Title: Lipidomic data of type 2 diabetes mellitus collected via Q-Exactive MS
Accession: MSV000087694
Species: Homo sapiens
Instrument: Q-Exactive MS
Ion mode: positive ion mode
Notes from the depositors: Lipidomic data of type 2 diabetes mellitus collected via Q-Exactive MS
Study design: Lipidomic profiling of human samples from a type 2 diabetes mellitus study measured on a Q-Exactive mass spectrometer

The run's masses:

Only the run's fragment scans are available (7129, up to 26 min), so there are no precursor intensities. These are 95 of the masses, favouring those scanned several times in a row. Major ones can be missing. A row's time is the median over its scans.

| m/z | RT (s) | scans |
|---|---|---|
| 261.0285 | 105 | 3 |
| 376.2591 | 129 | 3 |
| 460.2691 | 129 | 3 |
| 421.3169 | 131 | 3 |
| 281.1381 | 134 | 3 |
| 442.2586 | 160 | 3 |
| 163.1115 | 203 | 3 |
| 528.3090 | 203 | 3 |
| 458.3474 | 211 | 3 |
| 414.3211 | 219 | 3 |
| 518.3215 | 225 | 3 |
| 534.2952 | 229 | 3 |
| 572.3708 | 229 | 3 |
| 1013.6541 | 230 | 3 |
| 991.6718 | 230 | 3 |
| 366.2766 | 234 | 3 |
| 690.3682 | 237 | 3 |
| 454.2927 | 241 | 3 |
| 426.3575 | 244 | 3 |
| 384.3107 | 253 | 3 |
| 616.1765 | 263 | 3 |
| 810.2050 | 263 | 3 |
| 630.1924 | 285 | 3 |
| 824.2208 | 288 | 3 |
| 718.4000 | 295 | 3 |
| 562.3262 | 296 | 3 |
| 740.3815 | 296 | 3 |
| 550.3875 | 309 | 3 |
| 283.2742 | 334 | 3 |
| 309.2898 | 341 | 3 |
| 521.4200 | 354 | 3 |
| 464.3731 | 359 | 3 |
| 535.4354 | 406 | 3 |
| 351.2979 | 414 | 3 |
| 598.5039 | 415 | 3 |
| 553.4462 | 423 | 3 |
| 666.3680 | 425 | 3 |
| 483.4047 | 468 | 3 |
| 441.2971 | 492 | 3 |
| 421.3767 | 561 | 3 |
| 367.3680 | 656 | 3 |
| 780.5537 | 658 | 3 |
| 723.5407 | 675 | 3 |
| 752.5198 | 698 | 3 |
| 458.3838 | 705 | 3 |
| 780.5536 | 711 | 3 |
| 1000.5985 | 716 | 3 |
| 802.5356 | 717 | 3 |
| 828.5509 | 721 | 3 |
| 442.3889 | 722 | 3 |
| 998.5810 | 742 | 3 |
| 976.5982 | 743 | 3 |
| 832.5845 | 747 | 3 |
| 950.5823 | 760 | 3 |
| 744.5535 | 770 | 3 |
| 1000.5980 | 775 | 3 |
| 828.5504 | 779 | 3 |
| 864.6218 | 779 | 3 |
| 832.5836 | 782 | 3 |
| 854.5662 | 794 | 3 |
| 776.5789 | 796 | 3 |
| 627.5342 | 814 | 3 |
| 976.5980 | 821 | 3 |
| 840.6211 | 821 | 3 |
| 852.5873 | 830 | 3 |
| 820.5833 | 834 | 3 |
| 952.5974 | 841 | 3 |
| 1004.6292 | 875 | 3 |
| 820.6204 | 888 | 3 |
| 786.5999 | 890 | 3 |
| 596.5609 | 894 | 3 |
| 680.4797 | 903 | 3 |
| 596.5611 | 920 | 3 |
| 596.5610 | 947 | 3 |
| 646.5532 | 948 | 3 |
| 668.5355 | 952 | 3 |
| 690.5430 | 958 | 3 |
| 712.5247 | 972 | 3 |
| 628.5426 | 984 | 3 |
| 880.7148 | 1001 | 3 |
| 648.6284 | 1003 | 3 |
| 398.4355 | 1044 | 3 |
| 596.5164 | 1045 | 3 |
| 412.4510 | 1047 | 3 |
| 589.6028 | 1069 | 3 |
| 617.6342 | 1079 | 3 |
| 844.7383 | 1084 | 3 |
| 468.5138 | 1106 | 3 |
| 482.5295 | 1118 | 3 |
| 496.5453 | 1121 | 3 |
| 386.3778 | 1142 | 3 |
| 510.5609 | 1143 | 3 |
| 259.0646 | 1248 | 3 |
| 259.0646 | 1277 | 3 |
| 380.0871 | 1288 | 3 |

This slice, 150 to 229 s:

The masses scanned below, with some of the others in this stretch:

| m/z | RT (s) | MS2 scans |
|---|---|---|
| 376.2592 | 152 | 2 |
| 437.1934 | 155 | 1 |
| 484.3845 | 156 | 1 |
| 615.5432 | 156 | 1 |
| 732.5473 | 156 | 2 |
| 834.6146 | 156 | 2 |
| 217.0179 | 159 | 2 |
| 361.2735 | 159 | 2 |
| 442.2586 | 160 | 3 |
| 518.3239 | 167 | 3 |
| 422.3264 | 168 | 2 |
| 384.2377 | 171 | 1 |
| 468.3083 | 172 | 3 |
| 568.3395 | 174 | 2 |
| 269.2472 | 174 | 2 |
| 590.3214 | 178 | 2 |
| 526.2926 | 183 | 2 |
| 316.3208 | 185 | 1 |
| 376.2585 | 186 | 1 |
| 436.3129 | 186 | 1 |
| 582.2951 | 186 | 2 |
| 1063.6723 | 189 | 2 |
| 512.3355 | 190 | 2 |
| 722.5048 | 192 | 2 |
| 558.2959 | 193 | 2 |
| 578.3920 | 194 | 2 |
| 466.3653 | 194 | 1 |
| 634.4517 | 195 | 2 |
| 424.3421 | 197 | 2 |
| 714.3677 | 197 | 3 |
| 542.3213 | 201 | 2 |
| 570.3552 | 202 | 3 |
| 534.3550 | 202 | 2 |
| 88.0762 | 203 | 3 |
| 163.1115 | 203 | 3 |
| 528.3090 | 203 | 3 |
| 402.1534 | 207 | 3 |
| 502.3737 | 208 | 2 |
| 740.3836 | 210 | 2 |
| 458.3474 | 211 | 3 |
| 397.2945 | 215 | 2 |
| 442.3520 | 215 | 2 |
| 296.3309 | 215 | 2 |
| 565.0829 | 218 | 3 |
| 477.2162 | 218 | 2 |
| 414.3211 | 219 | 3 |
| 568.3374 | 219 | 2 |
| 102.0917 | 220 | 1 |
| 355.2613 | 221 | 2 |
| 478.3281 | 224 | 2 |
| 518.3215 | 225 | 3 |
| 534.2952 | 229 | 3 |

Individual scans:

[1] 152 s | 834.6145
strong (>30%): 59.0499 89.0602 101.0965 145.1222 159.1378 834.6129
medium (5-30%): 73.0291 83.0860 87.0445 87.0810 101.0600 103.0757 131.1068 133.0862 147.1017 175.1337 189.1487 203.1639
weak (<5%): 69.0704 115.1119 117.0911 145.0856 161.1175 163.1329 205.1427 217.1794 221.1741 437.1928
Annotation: C41H88NO15+; most likely C41H84O15 as [M+NH4]+. No structure assigned. Estimated probability 0.78.
Peak assignments: 59.0499 C3H7O+; 73.0291 C3H5O2+; 83.0860 C6H11+; 87.0445 C4H7O2+; 87.0810 C5H11O+; 89.0602 C4H9O2+; 101.0600 C5H9O2+; 101.0965 C6H13O+; 103.0757 C5H11O2+; 131.1068 C7H15O2+; 133.0862 C6H13O3+; 145.1222 C8H17O2+; 147.1017 C7H15O3+; 159.1378 C9H19O2+; 175.1337 C9H19O3+; 189.1487 C10H21O3+; 203.1639 C11H23O3+; 834.6129 precursor

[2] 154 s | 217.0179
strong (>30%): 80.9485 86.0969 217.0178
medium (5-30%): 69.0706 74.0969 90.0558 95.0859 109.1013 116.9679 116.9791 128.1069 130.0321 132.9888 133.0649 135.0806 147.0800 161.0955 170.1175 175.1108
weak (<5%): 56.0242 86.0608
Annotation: Unknown.

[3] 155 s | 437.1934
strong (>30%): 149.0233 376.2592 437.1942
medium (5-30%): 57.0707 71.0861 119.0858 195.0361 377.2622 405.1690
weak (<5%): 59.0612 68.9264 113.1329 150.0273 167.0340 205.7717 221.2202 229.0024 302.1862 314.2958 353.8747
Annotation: Best ion formula, uncertain: C24H30NaO6+. Estimated probability 0.70.
Peak assignments: 57.0707 C4H9+; 71.0861 C5H11+; 119.0858 C9H11+; 149.0233 C8H5O3+; 167.0340 C8H7O4+; 405.1690 C23H26NaO5+ loss of CH4O; 437.1942 precursor

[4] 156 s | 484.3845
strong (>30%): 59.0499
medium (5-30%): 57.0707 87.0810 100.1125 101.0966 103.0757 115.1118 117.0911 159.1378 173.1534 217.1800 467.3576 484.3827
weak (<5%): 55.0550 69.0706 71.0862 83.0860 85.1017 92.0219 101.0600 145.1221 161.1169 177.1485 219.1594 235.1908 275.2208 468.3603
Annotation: Best ion formula, uncertain: C24H54NO8+. Estimated probability 0.52.
Peak assignments: 57.0707 C4H9+; 59.0499 C3H7O+; 87.0810 C5H11O+; 101.0966 C6H13O+; 103.0757 C5H11O2+; 115.1118 C7H15O+; 117.0911 C6H13O2+; 159.1378 C9H19O2+; 173.1534 C10H21O2+; 217.1800 C12H25O3+; 484.3827 precursor

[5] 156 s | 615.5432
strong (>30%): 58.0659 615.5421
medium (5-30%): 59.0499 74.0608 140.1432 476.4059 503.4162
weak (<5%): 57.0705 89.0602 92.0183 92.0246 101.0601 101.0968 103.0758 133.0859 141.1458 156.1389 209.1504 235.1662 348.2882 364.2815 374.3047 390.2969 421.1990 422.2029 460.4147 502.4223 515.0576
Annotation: Small ions: 92.0246 C4H2N3+, 89.0602 C4H9O2+, 74.0608 C3H8NO+.

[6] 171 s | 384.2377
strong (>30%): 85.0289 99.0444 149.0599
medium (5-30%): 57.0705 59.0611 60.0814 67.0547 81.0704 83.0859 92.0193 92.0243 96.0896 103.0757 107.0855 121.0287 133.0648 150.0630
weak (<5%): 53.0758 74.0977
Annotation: Fragments are those of a acylcarnitine. Mass fits CAR 13:3;O2, C20H33NO6, as [M+H]+. Only the carbons, unsaturation and extra oxygens of the chain are known.
Peak assignments: 57.0705 C4H9+; 60.0814 C3H10N+; 67.0547 C5H7+; 81.0704 C6H9+; 83.0859 C6H11+; 85.0289 C4H5O2+; 99.0444 C5H7O2+; 103.0757 C5H11O2+; 107.0855 C8H11+; 121.0287 C7H5O2+; 133.0648 C9H9O+; 149.0599 C9H9O2+

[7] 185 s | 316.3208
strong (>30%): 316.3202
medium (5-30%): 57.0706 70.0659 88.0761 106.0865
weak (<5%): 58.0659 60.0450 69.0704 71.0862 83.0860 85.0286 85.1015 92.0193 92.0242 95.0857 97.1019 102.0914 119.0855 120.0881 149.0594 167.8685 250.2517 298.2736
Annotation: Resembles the [M+H]+ spectrum of 2,2'-(Tetradecylimino)diethanol (CCCCCCCCCCCCCCN(CCO)CCO, m/z 302.3054); the precursor differs by +CH2. Ion C19H42NO2+, neutral C19H41NO2. Treat the relationship as a lead only.
Peak assignments: 57.0706 C4H9+; 58.0659 C3H8N+; 60.0450 C2H6NO+; 69.0704 C5H9+; 70.0659 C4H8N+; 71.0862 C5H11+; 83.0860 C6H11+; 85.1015 C6H13+; 88.0761 C4H10NO+; 102.0914 C5H12NO+; 106.0865 C4H12NO2+; 316.3202 precursor

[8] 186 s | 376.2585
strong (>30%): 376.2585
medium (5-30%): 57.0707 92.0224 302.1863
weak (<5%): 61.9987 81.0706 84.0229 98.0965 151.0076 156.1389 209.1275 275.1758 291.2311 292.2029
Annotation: Small ions: 156.1389 C9H18NO+, 98.0965 C6H12N+.

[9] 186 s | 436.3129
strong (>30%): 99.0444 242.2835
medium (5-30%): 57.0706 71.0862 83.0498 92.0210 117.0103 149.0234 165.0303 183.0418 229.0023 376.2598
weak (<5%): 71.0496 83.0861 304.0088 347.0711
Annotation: Small ions: 149.0234 C8H5O3+, 99.0444 C5H7O2+, 83.0498 C5H7O+, 71.0862 C5H11+.

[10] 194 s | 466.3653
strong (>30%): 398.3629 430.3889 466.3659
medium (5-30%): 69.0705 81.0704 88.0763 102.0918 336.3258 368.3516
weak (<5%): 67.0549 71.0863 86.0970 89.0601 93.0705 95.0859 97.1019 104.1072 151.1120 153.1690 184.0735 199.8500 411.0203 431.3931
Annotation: Precursor loses HCl to 430.3889. Small ions: 104.1072 C5H14NO+, 102.0918 C5H12NO+, 95.0859 C7H11+, 89.0601 C4H9O2+, 88.0763 C4H10NO+, 81.0704 C6H9+, 69.0705 C5H9+, 67.0549 C5H7+.

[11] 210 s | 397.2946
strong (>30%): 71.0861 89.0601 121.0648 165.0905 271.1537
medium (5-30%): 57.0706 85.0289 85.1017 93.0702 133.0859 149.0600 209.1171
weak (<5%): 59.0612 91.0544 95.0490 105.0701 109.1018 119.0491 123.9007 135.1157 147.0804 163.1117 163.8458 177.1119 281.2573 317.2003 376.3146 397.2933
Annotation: The ion is C23H41O5+. Estimated probability 1.00.
Peak assignments: 57.0706 C4H9+; 71.0861 C5H11+; 85.0289 C4H5O2+; 85.1017 C6H13+; 93.0702 C7H9+; 109.1018 C8H13+; 121.0648 C8H9O+; 149.0600 C9H9O2+; 165.0905 C10H13O2+; 209.1171 C12H17O3+ loss of C11H24O2; 397.2933 precursor

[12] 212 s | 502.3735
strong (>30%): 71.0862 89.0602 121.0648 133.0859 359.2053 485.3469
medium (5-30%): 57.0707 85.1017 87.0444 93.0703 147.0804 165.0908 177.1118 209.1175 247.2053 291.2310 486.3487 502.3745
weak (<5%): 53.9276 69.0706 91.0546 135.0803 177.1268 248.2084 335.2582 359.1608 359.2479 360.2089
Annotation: C27H52NO7+; most likely C27H48O7 as [M+NH4]+. No structure assigned. Estimated probability 0.97. Likely class: Benzene and substituted derivatives.
Candidates for C27H48O7 [M+NH4]+, with the chance of each: 21% CCCCCCC(C)(C)c1ccc(OCCOCCOCCOCCOCCOCCO)cc1; 14% CCCCCCCCCc1ccc(OCCOCCOCCOCCOCCOCCO)cc1; 65% something else
Peak assignments: 57.0707 C4H9+; 71.0862 C5H11+; 85.1017 C6H13+; 87.0444 C4H7O2+; 91.0546 C7H7+; 93.0703 C7H9+; 121.0648 C8H9O+; 147.0804 C10H11O+; 165.0908 C10H13O2+; 209.1175 C12H17O3+; 502.3745 precursor

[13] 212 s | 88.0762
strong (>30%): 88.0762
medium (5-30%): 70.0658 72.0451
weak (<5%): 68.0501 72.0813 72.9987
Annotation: C4H10NO+; most likely C4H9NO as [M+H]+. No structure assigned. Estimated probability 0.83.
Peak assignments: 70.0658 C4H8N+ loss of H2O; 72.0451 C3H6NO+ loss of CH4; 88.0762 precursor

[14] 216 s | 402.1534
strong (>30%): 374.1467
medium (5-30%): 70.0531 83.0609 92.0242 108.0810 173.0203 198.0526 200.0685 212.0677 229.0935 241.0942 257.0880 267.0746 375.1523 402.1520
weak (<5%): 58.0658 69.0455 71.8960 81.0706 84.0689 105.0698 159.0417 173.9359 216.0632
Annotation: Ranked ion formulas (unconfirmed): C15H22ClN9NaO+ 0.39. Small ions: 108.0810 C7H10N+, 92.0242 C4H2N3+, 83.0609 C4H7N2+.

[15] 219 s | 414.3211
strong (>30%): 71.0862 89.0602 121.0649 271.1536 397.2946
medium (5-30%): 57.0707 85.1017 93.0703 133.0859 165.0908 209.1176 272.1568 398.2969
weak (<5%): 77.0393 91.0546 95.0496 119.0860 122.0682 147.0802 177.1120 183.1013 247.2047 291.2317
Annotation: The ion is C23H44NO5+. Estimated probability 1.00.
Peak assignments: 57.0707 C4H9+; 71.0862 C5H11+; 85.1017 C6H13+; 93.0703 C7H9+; 121.0649 C8H9O+; 147.0802 C10H11O+; 165.0908 C10H13O2+; 183.1013 C10H15O3+; 209.1176 C12H17O3+

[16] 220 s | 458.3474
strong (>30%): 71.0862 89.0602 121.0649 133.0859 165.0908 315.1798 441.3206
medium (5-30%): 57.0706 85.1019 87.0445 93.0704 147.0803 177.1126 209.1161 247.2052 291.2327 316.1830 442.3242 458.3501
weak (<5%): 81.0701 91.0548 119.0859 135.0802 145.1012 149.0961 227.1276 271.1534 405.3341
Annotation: The ion is C25H48NO6+. Estimated probability 1.00.
Peak assignments: 57.0706 C4H9+; 71.0862 C5H11+; 85.1019 C6H13+; 87.0445 C4H7O2+; 93.0704 C7H9+; 119.0859 C9H11+; 121.0649 C8H9O+; 135.0802 C9H11O+; 147.0803 C10H11O+; 149.0961 C10H13O+; 165.0908 C10H13O2+; 227.1276 C12H19O4+; 458.3501 precursor

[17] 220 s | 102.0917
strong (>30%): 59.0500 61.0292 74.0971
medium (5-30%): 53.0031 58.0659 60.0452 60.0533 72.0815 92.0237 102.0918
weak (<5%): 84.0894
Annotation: Best ion formula, uncertain: C5H12NO+. Estimated probability 0.90.
Peak assignments: 58.0659 C3H8N+ loss of C2H4O; 59.0500 C3H7O+ loss of C2H5N; 60.0452 C2H6NO+ loss of C3H6; 72.0815 C4H10N+ loss of CH2O; 74.0971 C4H12N+ loss of CO; 102.0918 precursor

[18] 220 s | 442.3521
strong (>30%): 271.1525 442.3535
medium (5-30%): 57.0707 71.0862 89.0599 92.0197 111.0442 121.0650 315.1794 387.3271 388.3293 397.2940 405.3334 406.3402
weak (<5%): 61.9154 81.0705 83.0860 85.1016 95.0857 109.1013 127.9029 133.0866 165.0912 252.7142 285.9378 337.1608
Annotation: Best ion formula, uncertain: C25H48NO5+.

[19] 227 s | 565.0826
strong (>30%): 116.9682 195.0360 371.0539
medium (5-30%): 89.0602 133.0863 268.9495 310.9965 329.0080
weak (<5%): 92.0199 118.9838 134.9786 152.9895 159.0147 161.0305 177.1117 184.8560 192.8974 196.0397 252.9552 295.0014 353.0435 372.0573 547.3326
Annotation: Small ions: 133.0863 C6H13O3+, 89.0602 C4H9O2+.

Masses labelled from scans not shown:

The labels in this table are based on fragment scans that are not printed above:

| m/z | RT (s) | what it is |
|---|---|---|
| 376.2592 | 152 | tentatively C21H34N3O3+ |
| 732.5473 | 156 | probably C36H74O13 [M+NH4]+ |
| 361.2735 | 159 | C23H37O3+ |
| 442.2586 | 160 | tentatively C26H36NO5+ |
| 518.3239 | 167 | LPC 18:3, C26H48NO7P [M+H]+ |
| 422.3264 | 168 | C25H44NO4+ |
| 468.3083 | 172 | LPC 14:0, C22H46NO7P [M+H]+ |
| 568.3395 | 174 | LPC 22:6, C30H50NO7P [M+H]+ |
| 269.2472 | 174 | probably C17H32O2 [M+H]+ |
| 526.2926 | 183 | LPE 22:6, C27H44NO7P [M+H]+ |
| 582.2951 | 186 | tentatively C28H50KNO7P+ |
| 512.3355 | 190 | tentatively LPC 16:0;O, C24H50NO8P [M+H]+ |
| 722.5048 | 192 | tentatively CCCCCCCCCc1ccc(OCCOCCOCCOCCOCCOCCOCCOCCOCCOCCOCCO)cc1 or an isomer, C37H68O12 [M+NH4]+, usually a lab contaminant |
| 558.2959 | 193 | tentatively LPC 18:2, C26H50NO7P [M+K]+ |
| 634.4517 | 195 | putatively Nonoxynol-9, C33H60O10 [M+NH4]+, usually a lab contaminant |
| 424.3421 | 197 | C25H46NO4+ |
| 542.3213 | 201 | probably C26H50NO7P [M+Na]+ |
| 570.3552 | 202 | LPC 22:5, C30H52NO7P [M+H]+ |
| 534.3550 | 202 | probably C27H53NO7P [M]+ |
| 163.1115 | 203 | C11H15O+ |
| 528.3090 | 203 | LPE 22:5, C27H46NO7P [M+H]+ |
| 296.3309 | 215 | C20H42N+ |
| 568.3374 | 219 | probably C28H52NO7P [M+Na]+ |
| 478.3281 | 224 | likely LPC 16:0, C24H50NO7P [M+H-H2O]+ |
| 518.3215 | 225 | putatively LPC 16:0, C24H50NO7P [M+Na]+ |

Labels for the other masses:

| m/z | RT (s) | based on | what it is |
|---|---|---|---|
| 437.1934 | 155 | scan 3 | tentatively C24H30NaO6+ |
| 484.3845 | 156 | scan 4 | tentatively C24H54NO8+ |
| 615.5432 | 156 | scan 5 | not assigned |
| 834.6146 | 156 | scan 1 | probably C41H84O15 [M+NH4]+ |
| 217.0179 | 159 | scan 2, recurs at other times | not assigned (perhaps background, or a peak's tail) |
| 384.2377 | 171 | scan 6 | CAR 13:3;O2, C20H33NO6 [M+H]+ |
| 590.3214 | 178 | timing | probably [M+Na]+ of the molecule that gives 568.3395 (LPC 22:6) |
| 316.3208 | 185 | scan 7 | probably C19H41NO2 [M+H]+ |
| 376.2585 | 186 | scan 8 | not assigned |
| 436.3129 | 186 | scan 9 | not assigned |
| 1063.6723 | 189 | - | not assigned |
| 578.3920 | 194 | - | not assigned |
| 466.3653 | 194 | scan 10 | not assigned |
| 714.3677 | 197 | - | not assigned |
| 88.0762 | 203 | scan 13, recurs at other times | probably C4H9NO [M+H]+ (perhaps background, or a peak's tail) |
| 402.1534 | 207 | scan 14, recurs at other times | not assigned (perhaps background, or a peak's tail) |
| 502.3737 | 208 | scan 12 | probably C27H48O7 [M+NH4]+ |
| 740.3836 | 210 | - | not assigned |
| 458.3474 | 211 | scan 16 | C25H48NO6+ |
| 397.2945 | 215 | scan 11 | C23H41O5+ |
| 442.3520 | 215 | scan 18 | tentatively C25H48NO5+ |
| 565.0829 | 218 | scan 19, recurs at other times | not assigned (perhaps background, or a peak's tail) |
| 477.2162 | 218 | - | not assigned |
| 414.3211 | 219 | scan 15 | C23H44NO5+ |
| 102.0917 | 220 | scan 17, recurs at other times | tentatively C5H12NO+ (perhaps background, or a peak's tail) |
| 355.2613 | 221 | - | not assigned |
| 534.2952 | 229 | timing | probably [M+K]+ of the molecule that gives 518.3215 (putatively LPC 16:0) |

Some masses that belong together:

- At 174 s, 2 masses probably come from one molecule, LPC 22:6 (C30H50NO7P): 568.3395 [M+H]+ and 590.3214 [M+Na]+.
- At 225 s, 2 masses probably come from one molecule, putatively LPC 16:0 (C24H50NO7P): 518.3215 [M+Na]+ and 534.2952 [M+K]+.